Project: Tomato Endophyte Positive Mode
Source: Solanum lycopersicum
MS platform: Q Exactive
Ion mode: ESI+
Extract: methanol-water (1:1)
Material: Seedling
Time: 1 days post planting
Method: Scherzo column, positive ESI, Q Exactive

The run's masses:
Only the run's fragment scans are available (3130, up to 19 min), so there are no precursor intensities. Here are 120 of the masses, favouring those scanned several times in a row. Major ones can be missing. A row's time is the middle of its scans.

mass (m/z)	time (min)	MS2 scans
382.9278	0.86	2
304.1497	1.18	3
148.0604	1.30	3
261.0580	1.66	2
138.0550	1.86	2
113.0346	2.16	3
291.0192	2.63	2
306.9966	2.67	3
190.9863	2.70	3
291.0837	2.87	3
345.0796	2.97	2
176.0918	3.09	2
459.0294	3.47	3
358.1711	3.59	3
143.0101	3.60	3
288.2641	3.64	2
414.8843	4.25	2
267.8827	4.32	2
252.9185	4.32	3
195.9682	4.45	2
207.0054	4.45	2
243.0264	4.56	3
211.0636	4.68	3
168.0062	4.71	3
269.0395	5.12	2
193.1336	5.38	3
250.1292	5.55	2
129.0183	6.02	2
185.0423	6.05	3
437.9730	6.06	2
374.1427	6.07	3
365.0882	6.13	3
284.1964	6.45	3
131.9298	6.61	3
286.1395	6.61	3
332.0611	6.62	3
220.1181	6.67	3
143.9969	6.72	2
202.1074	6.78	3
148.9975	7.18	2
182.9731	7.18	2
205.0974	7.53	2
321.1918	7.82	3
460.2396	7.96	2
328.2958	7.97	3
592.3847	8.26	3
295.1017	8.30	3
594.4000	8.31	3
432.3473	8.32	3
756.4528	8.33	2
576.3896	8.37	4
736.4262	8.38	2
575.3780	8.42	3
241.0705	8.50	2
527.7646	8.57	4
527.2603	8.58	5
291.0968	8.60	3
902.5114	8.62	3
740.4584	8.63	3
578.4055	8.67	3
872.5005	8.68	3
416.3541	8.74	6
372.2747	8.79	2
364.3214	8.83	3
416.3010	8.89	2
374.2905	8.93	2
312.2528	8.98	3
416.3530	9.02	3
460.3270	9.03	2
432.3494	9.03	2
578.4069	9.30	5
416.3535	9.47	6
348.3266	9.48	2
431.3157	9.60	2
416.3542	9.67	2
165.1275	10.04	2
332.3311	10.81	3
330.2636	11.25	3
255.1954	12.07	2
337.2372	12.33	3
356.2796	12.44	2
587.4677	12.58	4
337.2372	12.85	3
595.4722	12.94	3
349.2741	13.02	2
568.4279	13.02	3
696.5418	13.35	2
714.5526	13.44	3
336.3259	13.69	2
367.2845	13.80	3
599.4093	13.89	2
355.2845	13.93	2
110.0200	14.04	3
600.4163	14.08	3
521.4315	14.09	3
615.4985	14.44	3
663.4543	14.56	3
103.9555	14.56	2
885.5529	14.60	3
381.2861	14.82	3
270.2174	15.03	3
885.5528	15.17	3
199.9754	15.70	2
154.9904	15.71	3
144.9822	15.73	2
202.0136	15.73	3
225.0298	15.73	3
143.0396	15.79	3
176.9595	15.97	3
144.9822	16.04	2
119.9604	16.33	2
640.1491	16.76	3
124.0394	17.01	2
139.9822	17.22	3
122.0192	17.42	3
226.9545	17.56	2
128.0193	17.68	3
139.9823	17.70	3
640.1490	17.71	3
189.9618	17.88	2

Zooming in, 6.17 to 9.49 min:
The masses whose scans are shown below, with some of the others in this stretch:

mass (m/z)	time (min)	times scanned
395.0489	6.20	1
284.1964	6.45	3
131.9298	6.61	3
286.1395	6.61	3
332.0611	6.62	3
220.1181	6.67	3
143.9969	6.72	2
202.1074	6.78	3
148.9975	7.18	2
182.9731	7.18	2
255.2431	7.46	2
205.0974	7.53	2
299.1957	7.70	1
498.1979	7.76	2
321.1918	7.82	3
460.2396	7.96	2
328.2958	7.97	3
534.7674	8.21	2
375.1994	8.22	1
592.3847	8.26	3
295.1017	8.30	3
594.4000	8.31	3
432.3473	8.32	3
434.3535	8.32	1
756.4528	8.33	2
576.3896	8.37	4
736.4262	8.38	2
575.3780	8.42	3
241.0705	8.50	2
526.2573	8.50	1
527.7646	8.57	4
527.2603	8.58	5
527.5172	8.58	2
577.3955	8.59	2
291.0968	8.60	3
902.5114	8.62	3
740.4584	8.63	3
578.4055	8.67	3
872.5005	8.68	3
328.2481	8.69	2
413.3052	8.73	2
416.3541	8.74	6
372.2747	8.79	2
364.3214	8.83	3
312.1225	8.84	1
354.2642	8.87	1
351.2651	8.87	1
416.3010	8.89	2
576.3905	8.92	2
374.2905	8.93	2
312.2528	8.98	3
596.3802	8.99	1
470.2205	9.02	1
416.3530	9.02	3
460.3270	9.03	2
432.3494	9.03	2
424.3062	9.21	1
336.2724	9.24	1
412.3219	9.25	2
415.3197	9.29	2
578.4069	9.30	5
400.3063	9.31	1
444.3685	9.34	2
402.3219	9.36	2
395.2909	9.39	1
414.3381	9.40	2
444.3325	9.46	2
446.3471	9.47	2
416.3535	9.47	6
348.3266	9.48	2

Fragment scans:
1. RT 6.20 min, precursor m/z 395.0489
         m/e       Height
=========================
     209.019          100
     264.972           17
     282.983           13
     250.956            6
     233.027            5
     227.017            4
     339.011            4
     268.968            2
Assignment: Likely formula C4H11O6P ([2M+Na]+, ion C8H22NaO12P2+). This ion alone may not settle the call. Confidence 0.82.
Annotated peaks: 209.019 C4H11NaO6P+

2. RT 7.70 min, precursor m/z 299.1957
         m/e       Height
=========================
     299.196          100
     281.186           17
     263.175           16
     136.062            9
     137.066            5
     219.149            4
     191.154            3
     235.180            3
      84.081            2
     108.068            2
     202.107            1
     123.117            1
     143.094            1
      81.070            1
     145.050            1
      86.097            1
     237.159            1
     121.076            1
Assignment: Mass differences fit H2O to 281.186, 2 H2O to 263.175, CH2O2 + H2O to 235.180. Fragments with one fitting formula: 136.062 C5H6N5+, 123.117 C9H15+, 86.097 C5H12N+, 84.081 C5H10N+, 81.070 C6H9+.

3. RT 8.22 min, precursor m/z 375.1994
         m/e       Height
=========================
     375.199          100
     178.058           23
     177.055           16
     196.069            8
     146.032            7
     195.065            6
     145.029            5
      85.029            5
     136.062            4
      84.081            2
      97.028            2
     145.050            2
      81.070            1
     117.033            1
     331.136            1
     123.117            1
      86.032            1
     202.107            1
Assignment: Fragments with one fitting formula: 136.062 C5H6N5+, 97.028 C5H5O2+, 85.029 C4H5O2+, 84.081 C5H10N+, 81.070 C6H9+.

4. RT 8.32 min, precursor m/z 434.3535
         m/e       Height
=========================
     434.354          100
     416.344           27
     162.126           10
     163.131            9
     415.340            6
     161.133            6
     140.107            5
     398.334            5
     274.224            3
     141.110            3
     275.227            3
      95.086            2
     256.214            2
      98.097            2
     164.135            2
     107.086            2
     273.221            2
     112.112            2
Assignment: Mass differences fit H2O to 416.344, 2 H2O to 398.334. Fragments with one fitting formula: 161.133 C12H17+, 140.107 C8H14NO+, 112.112 C7H14N+, 107.086 C8H11+, 98.097 C6H12N+, 95.086 C7H11+.

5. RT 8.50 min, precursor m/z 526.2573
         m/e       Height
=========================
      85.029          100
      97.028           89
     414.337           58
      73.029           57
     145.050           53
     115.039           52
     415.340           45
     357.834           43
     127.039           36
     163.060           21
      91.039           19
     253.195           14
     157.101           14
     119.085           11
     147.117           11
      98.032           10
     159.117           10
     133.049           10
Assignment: Fragments with one fitting formula: 159.117 C12H15+, 157.101 C12H13+, 147.117 C11H15+, 127.039 C6H7O3+, 119.085 C9H11+, 115.039 C5H7O3+, 97.028 C5H5O2+, 91.039 C3H7O3+, 85.029 C4H5O2+, 73.029 C3H5O2+.

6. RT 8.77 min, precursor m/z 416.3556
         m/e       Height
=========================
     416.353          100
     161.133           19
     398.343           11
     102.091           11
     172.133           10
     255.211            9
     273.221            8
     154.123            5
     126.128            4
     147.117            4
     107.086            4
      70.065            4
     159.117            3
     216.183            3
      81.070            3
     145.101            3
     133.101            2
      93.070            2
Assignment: Fragments with one fitting formula: 172.133 C9H18NO2+, 161.133 C12H17+, 159.117 C12H15+, 154.123 C9H16NO+, 147.117 C11H15+, 145.101 C11H13+, 133.101 C10H13+, 126.128 C8H16N+, 107.086 C8H11+, 102.091 C5H12NO+, 93.070 C7H9+, 81.070 C6H9+, 70.065 C4H8N+.

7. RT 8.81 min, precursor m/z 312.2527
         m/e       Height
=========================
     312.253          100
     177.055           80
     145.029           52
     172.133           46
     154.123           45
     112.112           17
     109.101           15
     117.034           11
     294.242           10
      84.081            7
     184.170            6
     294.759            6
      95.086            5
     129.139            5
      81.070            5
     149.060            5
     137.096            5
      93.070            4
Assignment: Ion formula C18H34NO3+; adduct and structure open. This scan alone may not settle the call. Confidence 0.92.
Annotated peaks: 81.070 C6H9+; 84.081 C5H10N+; 93.070 C7H9+; 95.086 C7H11+; 109.101 C8H13+; 112.112 C7H14N+; 117.034 C8H5O+; 137.096 C9H13O+; 149.060 C9H9O2+; 154.123 C9H16NO+; 172.133 C9H18NO2+; 184.170 C11H22NO+; 294.242 C18H32NO2+ (loss of H2O); 312.253 C18H34NO3+ precursor

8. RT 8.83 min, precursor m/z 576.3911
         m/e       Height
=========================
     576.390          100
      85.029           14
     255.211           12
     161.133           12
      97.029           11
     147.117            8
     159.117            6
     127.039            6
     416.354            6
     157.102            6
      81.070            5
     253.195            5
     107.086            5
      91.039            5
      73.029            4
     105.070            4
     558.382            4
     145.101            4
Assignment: Likely formula C33H53NO7 ([M+H]+, ion C33H54NO7+). Confidence 0.89. Likely class: Steroids and steroid derivatives.
Annotated peaks: 73.029 C3H5O2+; 81.070 C6H9+; 85.029 C4H5O2+; 91.039 C3H7O3+; 97.029 C5H5O2+; 105.070 C8H9+; 107.086 C8H11+; 127.039 C6H7O3+; 145.101 C11H13+; 147.117 C11H15+; 157.102 C12H13+; 159.117 C12H15+; 161.133 C12H17+; 253.195 C19H25+; 255.211 C19H27+; 416.354 C27H46NO2+; 576.390 C33H54NO7+ precursor

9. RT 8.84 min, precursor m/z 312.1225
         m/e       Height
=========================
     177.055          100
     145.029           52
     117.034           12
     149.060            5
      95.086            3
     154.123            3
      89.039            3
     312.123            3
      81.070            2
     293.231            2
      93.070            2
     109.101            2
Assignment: Ion formula C18H18NO4+; adduct and structure open. Confidence 1.00.
Annotated peaks: 117.034 C8H5O+; 145.029 C9H5O2+; 149.060 C9H9O2+; 177.055 C10H9O3+; 312.123 C18H18NO4+ precursor

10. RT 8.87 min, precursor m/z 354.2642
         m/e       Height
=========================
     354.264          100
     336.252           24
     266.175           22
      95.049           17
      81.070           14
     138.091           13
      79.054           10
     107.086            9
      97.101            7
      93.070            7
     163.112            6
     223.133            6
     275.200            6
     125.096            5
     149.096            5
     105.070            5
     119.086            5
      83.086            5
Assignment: Likely formula C20H35NO4 ([M+H]+, ion C20H36NO4+). Confidence 0.76.
Annotated peaks: 79.054 C6H7+; 81.070 C6H9+; 83.086 C6H11+; 93.070 C7H9+; 95.049 C6H7O+; 97.101 C7H13+; 105.070 C8H9+; 107.086 C8H11+; 119.086 C9H11+; 125.096 C8H13O+; 138.091 C8H12NO+; 149.096 C10H13O+; 163.112 C11H15O+; 223.133 C13H19O3+; 266.175 C15H24NO3+ (loss of C5H12O); 275.200 C18H27O2+; 354.264 C20H36NO4+ precursor

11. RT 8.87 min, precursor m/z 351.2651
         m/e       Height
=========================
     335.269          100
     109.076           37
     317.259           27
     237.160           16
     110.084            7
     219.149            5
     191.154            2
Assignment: Ion formula probably C20H35N2O3+. This scan alone may not settle the call.

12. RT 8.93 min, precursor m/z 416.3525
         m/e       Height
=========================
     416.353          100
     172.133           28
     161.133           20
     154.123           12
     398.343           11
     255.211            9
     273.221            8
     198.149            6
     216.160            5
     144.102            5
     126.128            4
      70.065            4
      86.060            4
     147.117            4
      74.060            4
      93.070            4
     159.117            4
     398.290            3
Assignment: Likely Tomatidine, CC1CCC2(NC1)OC1CC3C4CCC5CC(O)CCC5(C)C4CCC3(C)C1C2C (C27H45NO2, [M+H]+). Confidence 0.82. Likely class: Steroids and steroid derivatives.
Annotated peaks: 70.065 C4H8N+; 74.060 C3H8NO+; 86.060 C4H8NO+; 93.070 C7H9+; 126.128 C8H16N+; 144.102 C7H14NO2+; 147.117 C11H15+; 154.123 C9H16NO+; 159.117 C12H15+; 161.133 C12H17+; 172.133 C9H18NO2+; 198.149 C11H20NO2+; 255.211 C19H27+; 273.221 C19H29O+; 398.343 C27H44NO+ (loss of H2O); 416.353 C27H46NO2+ precursor
Possible structures for C27H45NO2 [M+H]+ (probability): Tomatidine, CC1CCC2(NC1)OC1CC3C4CCC5CC(O)CCC5(C)C4CCC3(C)C1C2C (0.82); none of these (0.18)

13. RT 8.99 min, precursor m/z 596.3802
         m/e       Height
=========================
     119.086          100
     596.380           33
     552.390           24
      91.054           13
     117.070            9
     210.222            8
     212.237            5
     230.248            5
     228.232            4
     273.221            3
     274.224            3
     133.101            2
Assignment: Mass differences fit CO2 to 552.390. Tentative formulas, best first: C32H54NO9+, score 0.82. If C32H54NO9+: fragment formulas: 552.390 C31H54NO7+, 230.248 C14H32NO+, 228.232 C14H30NO+, 212.237 C14H30N+, 210.222 C14H28N+, 119.086 C9H11+, 117.070 C9H9+, 91.054 C7H7+.

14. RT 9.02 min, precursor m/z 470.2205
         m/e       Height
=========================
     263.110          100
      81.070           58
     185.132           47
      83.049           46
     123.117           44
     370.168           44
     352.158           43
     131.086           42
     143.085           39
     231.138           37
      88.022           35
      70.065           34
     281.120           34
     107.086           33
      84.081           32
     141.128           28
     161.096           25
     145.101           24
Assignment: Ion formula probably C23H36NO7S+. Confidence 0.80.
Annotated peaks: 70.065 C4H8N+; 81.070 C6H9+; 83.049 C5H7O+; 84.081 C5H10N+; 88.022 C3H6NS+; 107.086 C8H11+; 123.117 C9H15+; 131.086 C10H11+; 141.128 C9H17O+; 143.085 C11H11+; 145.101 C11H13+; 161.096 C11H13O+; 185.132 C14H17+; 231.138 C15H19O2+; 263.110 C15H19O2S+; 281.120 C15H21O3S+; 352.158 C18H26NO4S+; 370.168 C18H28NO5S+

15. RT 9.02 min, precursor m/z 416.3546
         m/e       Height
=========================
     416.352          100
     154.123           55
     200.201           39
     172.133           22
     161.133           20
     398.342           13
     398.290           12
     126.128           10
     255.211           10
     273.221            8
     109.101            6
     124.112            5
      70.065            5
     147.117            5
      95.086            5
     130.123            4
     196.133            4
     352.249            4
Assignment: Fragments with one fitting formula: 172.133 C9H18NO2+, 161.133 C12H17+, 154.123 C9H16NO+, 147.117 C11H15+, 130.123 C7H16NO+, 126.128 C8H16N+, 124.112 C8H14N+, 109.101 C8H13+, 95.086 C7H11+, 70.065 C4H8N+.

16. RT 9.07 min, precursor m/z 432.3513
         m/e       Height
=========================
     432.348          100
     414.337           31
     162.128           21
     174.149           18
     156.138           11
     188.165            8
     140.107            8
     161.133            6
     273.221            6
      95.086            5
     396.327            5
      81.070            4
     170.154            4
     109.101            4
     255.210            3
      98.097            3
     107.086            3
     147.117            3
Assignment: Fragments with one fitting formula: 174.149 C9H20NO2+, 170.154 C10H20NO+, 162.128 C11H16N+, 161.133 C12H17+, 156.138 C9H18NO+, 147.117 C11H15+, 140.107 C8H14NO+, 109.101 C8H13+, 107.086 C8H11+, 98.097 C6H12N+, 95.086 C7H11+, 81.070 C6H9+.

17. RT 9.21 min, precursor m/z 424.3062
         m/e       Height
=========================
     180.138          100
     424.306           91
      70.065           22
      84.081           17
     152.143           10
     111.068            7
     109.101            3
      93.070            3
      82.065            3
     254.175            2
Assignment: Ion formula probably C24H42NO5+. This scan alone may not settle the call. Confidence 0.80.
Annotated peaks: 70.065 C4H8N+; 84.081 C5H10N+; 152.143 C10H18N+; 180.138 C11H18NO+; 424.306 C24H42NO5+ precursor

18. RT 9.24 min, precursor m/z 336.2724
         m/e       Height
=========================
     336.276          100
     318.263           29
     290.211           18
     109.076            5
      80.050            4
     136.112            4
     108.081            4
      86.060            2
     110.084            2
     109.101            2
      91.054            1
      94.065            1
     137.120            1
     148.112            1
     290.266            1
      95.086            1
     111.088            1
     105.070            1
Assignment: Mass differences fit H2O to 318.263. Fragments with one fitting formula: 136.112 C9H14N+, 109.101 C8H13+, 109.076 C6H9N2+, 108.081 C7H10N+, 94.065 C6H8N+, 91.054 C7H7+, 86.060 C4H8NO+, 80.050 C5H6N+.

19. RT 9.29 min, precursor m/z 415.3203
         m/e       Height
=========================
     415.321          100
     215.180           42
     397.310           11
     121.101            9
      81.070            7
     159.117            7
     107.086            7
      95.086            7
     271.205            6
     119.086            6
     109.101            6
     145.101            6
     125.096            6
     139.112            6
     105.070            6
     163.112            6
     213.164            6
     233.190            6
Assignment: Ion formula C27H43O3+; adduct and structure open. Confidence 1.00.
Annotated peaks: 81.070 C6H9+; 95.086 C7H11+; 105.070 C8H9+; 107.086 C8H11+; 109.101 C8H13+; 119.086 C9H11+; 121.101 C9H13+; 125.096 C8H13O+; 139.112 C9H15O+; 145.101 C11H13+; 159.117 C12H15+; 163.112 C11H15O+; 213.164 C16H21+; 215.180 C16H23+; 233.190 C16H25O+; 271.205 C19H27O+; 397.310 C27H41O2+ (loss of H2O); 415.321 C27H43O3+ precursor

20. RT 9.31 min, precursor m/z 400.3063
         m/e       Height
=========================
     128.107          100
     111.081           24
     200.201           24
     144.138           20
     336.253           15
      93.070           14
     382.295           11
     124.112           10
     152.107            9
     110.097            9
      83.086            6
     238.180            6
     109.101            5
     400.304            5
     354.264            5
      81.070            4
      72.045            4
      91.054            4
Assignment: Ion formula probably C22H42NO5+. Confidence 0.50.
Annotated peaks: 81.070 C6H9+; 83.086 C6H11+; 93.070 C7H9+; 109.101 C8H13+; 110.097 C7H12N+; 111.081 C7H11O+; 124.112 C8H14N+; 128.107 C7H14NO+; 144.138 C8H18NO+; 152.107 C9H14NO+; 200.201 C12H26NO+; 238.180 C14H24NO2+; 336.253 C20H34NO3+; 354.264 C20H36NO4+ (loss of C2H6O); 382.295 C22H40NO4+ (loss of H2O); 400.304 C22H42NO5+ precursor

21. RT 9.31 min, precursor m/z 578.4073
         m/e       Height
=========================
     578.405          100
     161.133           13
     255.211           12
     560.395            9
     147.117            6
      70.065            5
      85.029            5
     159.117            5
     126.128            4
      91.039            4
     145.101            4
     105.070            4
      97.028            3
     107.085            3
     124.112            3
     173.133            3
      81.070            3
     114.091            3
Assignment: Ion formula probably C33H56NO7+. Confidence 0.80. Likely class: Steroids and steroid derivatives.
Annotated peaks: 70.065 C4H8N+; 81.070 C6H9+; 85.029 C4H5O2+; 91.039 C3H7O3+; 97.028 C5H5O2+; 105.070 C8H9+; 107.085 C8H11+; 114.091 C6H12NO+; 124.112 C8H14N+; 126.128 C8H16N+; 145.101 C11H13+; 147.117 C11H15+; 159.117 C12H15+; 161.133 C12H17+; 173.133 C13H17+; 255.211 C19H27+; 560.395 C33H54NO6+ (loss of H2O); 578.405 C33H56NO7+ precursor
Possible structures for C33H55NO7 [M+H]+ (probability): CC1CCC2(NC1)OC1CC3C4CCC5CC(OC6OC(CO)C(O)C(O)C6O)CCC5(C)C4CCC3(C)C1C2C (0.45); none of these (0.55)

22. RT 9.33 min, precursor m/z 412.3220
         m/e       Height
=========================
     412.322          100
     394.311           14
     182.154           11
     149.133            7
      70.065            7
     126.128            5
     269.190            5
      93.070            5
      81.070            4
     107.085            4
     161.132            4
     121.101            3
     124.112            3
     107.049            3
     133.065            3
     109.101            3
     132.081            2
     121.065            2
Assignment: Ion formula C27H42NO2+; adduct and structure open. Confidence 0.93.
Annotated peaks: 70.065 C4H8N+; 81.070 C6H9+; 93.070 C7H9+; 107.049 C7H7O+; 107.085 C8H11+; 109.101 C8H13+; 121.065 C8H9O+; 121.101 C9H13+; 124.112 C8H14N+; 126.128 C8H16N+; 132.081 C9H10N+; 133.065 C9H9O+; 149.133 C11H17+; 161.132 C12H17+; 182.154 C11H20NO+; 269.190 C19H25O+; 394.311 C27H40NO+ (loss of H2O); 412.322 C27H42NO2+ precursor

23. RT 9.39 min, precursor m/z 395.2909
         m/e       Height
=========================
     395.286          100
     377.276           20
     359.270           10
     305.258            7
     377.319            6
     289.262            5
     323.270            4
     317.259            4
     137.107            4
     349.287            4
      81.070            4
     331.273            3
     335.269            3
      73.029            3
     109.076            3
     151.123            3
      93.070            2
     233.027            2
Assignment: Mass differences fit 2 H2O to 359.270, C2H4O2 to 335.269. Fragments with one fitting formula: 151.123 C9H15N2+, 137.107 C8H13N2+, 109.076 C6H9N2+, 93.070 C7H9+, 81.070 C6H9+, 73.029 C3H5O2+.

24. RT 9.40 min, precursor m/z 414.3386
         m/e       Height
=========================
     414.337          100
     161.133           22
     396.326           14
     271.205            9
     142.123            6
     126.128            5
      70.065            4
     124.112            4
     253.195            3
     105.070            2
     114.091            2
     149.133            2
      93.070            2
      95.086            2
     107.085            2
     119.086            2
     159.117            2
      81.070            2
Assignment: Likely formula C27H43NO2 ([M+H]+, ion C27H44NO2+). Confidence 0.97. Likely class: Steroids and steroid derivatives.
Annotated peaks: 70.065 C4H8N+; 81.070 C6H9+; 93.070 C7H9+; 95.086 C7H11+; 105.070 C8H9+; 107.085 C8H11+; 114.091 C6H12NO+; 119.086 C9H11+; 124.112 C8H14N+; 126.128 C8H16N+; 142.123 C8H16NO+; 149.133 C11H17+; 159.117 C12H15+; 161.133 C12H17+; 253.195 C19H25+; 271.205 C19H27O+; 396.326 C27H42NO+ (loss of H2O); 414.337 C27H44NO2+ precursor

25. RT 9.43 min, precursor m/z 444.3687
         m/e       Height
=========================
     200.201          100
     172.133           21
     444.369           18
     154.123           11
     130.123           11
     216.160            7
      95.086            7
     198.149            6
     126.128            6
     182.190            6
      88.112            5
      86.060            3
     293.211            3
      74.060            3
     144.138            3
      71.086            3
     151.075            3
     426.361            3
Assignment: Ion formula probably C25H50NO5+. Confidence 0.86.
Annotated peaks: 88.112 C5H14N+; 95.086 C7H11+; 126.128 C8H16N+; 130.123 C7H16NO+; 154.123 C9H16NO+; 172.133 C9H18NO2+; 182.190 C12H24N+; 198.149 C11H20NO2+; 200.201 C12H26NO+; 216.160 C11H22NO3+; 444.369 C25H50NO5+ precursor

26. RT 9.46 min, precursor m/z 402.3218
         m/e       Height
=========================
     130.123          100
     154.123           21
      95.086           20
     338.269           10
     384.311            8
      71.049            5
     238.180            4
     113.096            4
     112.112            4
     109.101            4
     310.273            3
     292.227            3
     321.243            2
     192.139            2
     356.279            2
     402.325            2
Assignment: Likely formula C22H43NO5 ([M+H]+, ion C22H44NO5+). Confidence 0.91.
Annotated peaks: 71.049 C4H7O+; 95.086 C7H11+; 113.096 C7H13O+; 130.123 C7H16NO+; 154.123 C9H16NO+; 338.269 C20H36NO3+; 384.311 C22H42NO4+ (loss of H2O); 402.325 C22H44NO5+ precursor

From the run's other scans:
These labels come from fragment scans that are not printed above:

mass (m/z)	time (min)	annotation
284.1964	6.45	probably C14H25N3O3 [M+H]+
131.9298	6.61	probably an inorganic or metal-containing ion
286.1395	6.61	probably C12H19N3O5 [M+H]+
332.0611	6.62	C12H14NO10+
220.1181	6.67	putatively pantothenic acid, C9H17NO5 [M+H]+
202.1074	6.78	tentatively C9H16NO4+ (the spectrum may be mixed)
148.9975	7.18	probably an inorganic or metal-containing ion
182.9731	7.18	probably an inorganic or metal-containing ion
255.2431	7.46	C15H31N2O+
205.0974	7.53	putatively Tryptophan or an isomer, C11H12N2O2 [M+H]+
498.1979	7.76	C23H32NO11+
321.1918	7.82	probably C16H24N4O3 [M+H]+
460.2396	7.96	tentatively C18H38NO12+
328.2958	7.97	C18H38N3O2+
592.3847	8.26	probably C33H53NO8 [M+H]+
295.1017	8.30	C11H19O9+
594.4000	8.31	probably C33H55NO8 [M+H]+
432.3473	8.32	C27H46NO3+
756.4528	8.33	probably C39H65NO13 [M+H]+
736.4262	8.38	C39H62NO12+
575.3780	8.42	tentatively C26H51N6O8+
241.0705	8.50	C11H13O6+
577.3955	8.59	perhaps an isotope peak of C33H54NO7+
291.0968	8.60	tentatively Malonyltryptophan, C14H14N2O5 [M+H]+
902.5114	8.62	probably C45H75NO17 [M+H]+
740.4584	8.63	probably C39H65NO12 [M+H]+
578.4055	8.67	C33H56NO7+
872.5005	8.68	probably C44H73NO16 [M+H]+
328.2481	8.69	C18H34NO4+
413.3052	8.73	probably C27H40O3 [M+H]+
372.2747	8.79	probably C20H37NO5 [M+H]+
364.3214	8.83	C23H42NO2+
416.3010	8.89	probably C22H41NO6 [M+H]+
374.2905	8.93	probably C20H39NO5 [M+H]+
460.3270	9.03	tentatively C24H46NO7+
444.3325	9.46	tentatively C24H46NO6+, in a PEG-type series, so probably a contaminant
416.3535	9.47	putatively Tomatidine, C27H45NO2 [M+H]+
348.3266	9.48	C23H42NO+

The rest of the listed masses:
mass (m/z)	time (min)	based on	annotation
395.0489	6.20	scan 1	probably C4H11O6P [2M+Na]+
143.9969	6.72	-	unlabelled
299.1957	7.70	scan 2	unlabelled
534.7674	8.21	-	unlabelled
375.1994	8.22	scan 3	unlabelled
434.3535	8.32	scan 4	unlabelled
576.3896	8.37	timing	probably [M+H-H2O]+ of the molecule that gives 594.4000 (C33H55NO8)
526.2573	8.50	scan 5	unlabelled
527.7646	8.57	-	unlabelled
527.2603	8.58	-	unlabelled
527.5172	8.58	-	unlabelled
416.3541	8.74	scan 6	unlabelled
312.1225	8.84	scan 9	C18H18NO4+
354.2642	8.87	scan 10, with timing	probably [M+H-H2O]+ of the molecule that gives 372.2747 (C20H37NO5)
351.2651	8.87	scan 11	tentatively C20H35N2O3+
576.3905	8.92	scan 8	probably C33H53NO7 [M+H]+
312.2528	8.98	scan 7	probably C18H34NO3+, in a PEG-type series, so probably a contaminant
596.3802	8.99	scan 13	unlabelled
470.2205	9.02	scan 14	tentatively C23H36NO7S+
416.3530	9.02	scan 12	likely Tomatidine, C27H45NO2 [M+H]+
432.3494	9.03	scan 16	unlabelled
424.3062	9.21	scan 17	tentatively C24H42NO5+
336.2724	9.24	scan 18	unlabelled
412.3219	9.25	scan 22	C27H42NO2+
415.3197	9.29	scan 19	C27H43O3+
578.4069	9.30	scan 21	tentatively C33H56NO7+
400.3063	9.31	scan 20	tentatively C22H42NO5+, in a PEG-type series, so probably a contaminant
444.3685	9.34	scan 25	tentatively C25H50NO5+
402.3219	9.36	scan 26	probably C22H43NO5 [M+H]+
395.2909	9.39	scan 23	unlabelled
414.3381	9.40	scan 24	probably C27H43NO2 [M+H]+
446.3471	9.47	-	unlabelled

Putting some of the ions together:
- At 8.31 min, 2 masses probably come from one molecule, C33H55NO8: 594.4000 [M+H]+ and 576.3896 [M+H-H2O]+.
- At 8.79 min, 2 masses probably come from one molecule, C20H37NO5: 372.2747 [M+H]+ and 354.2642 [M+H-H2O]+.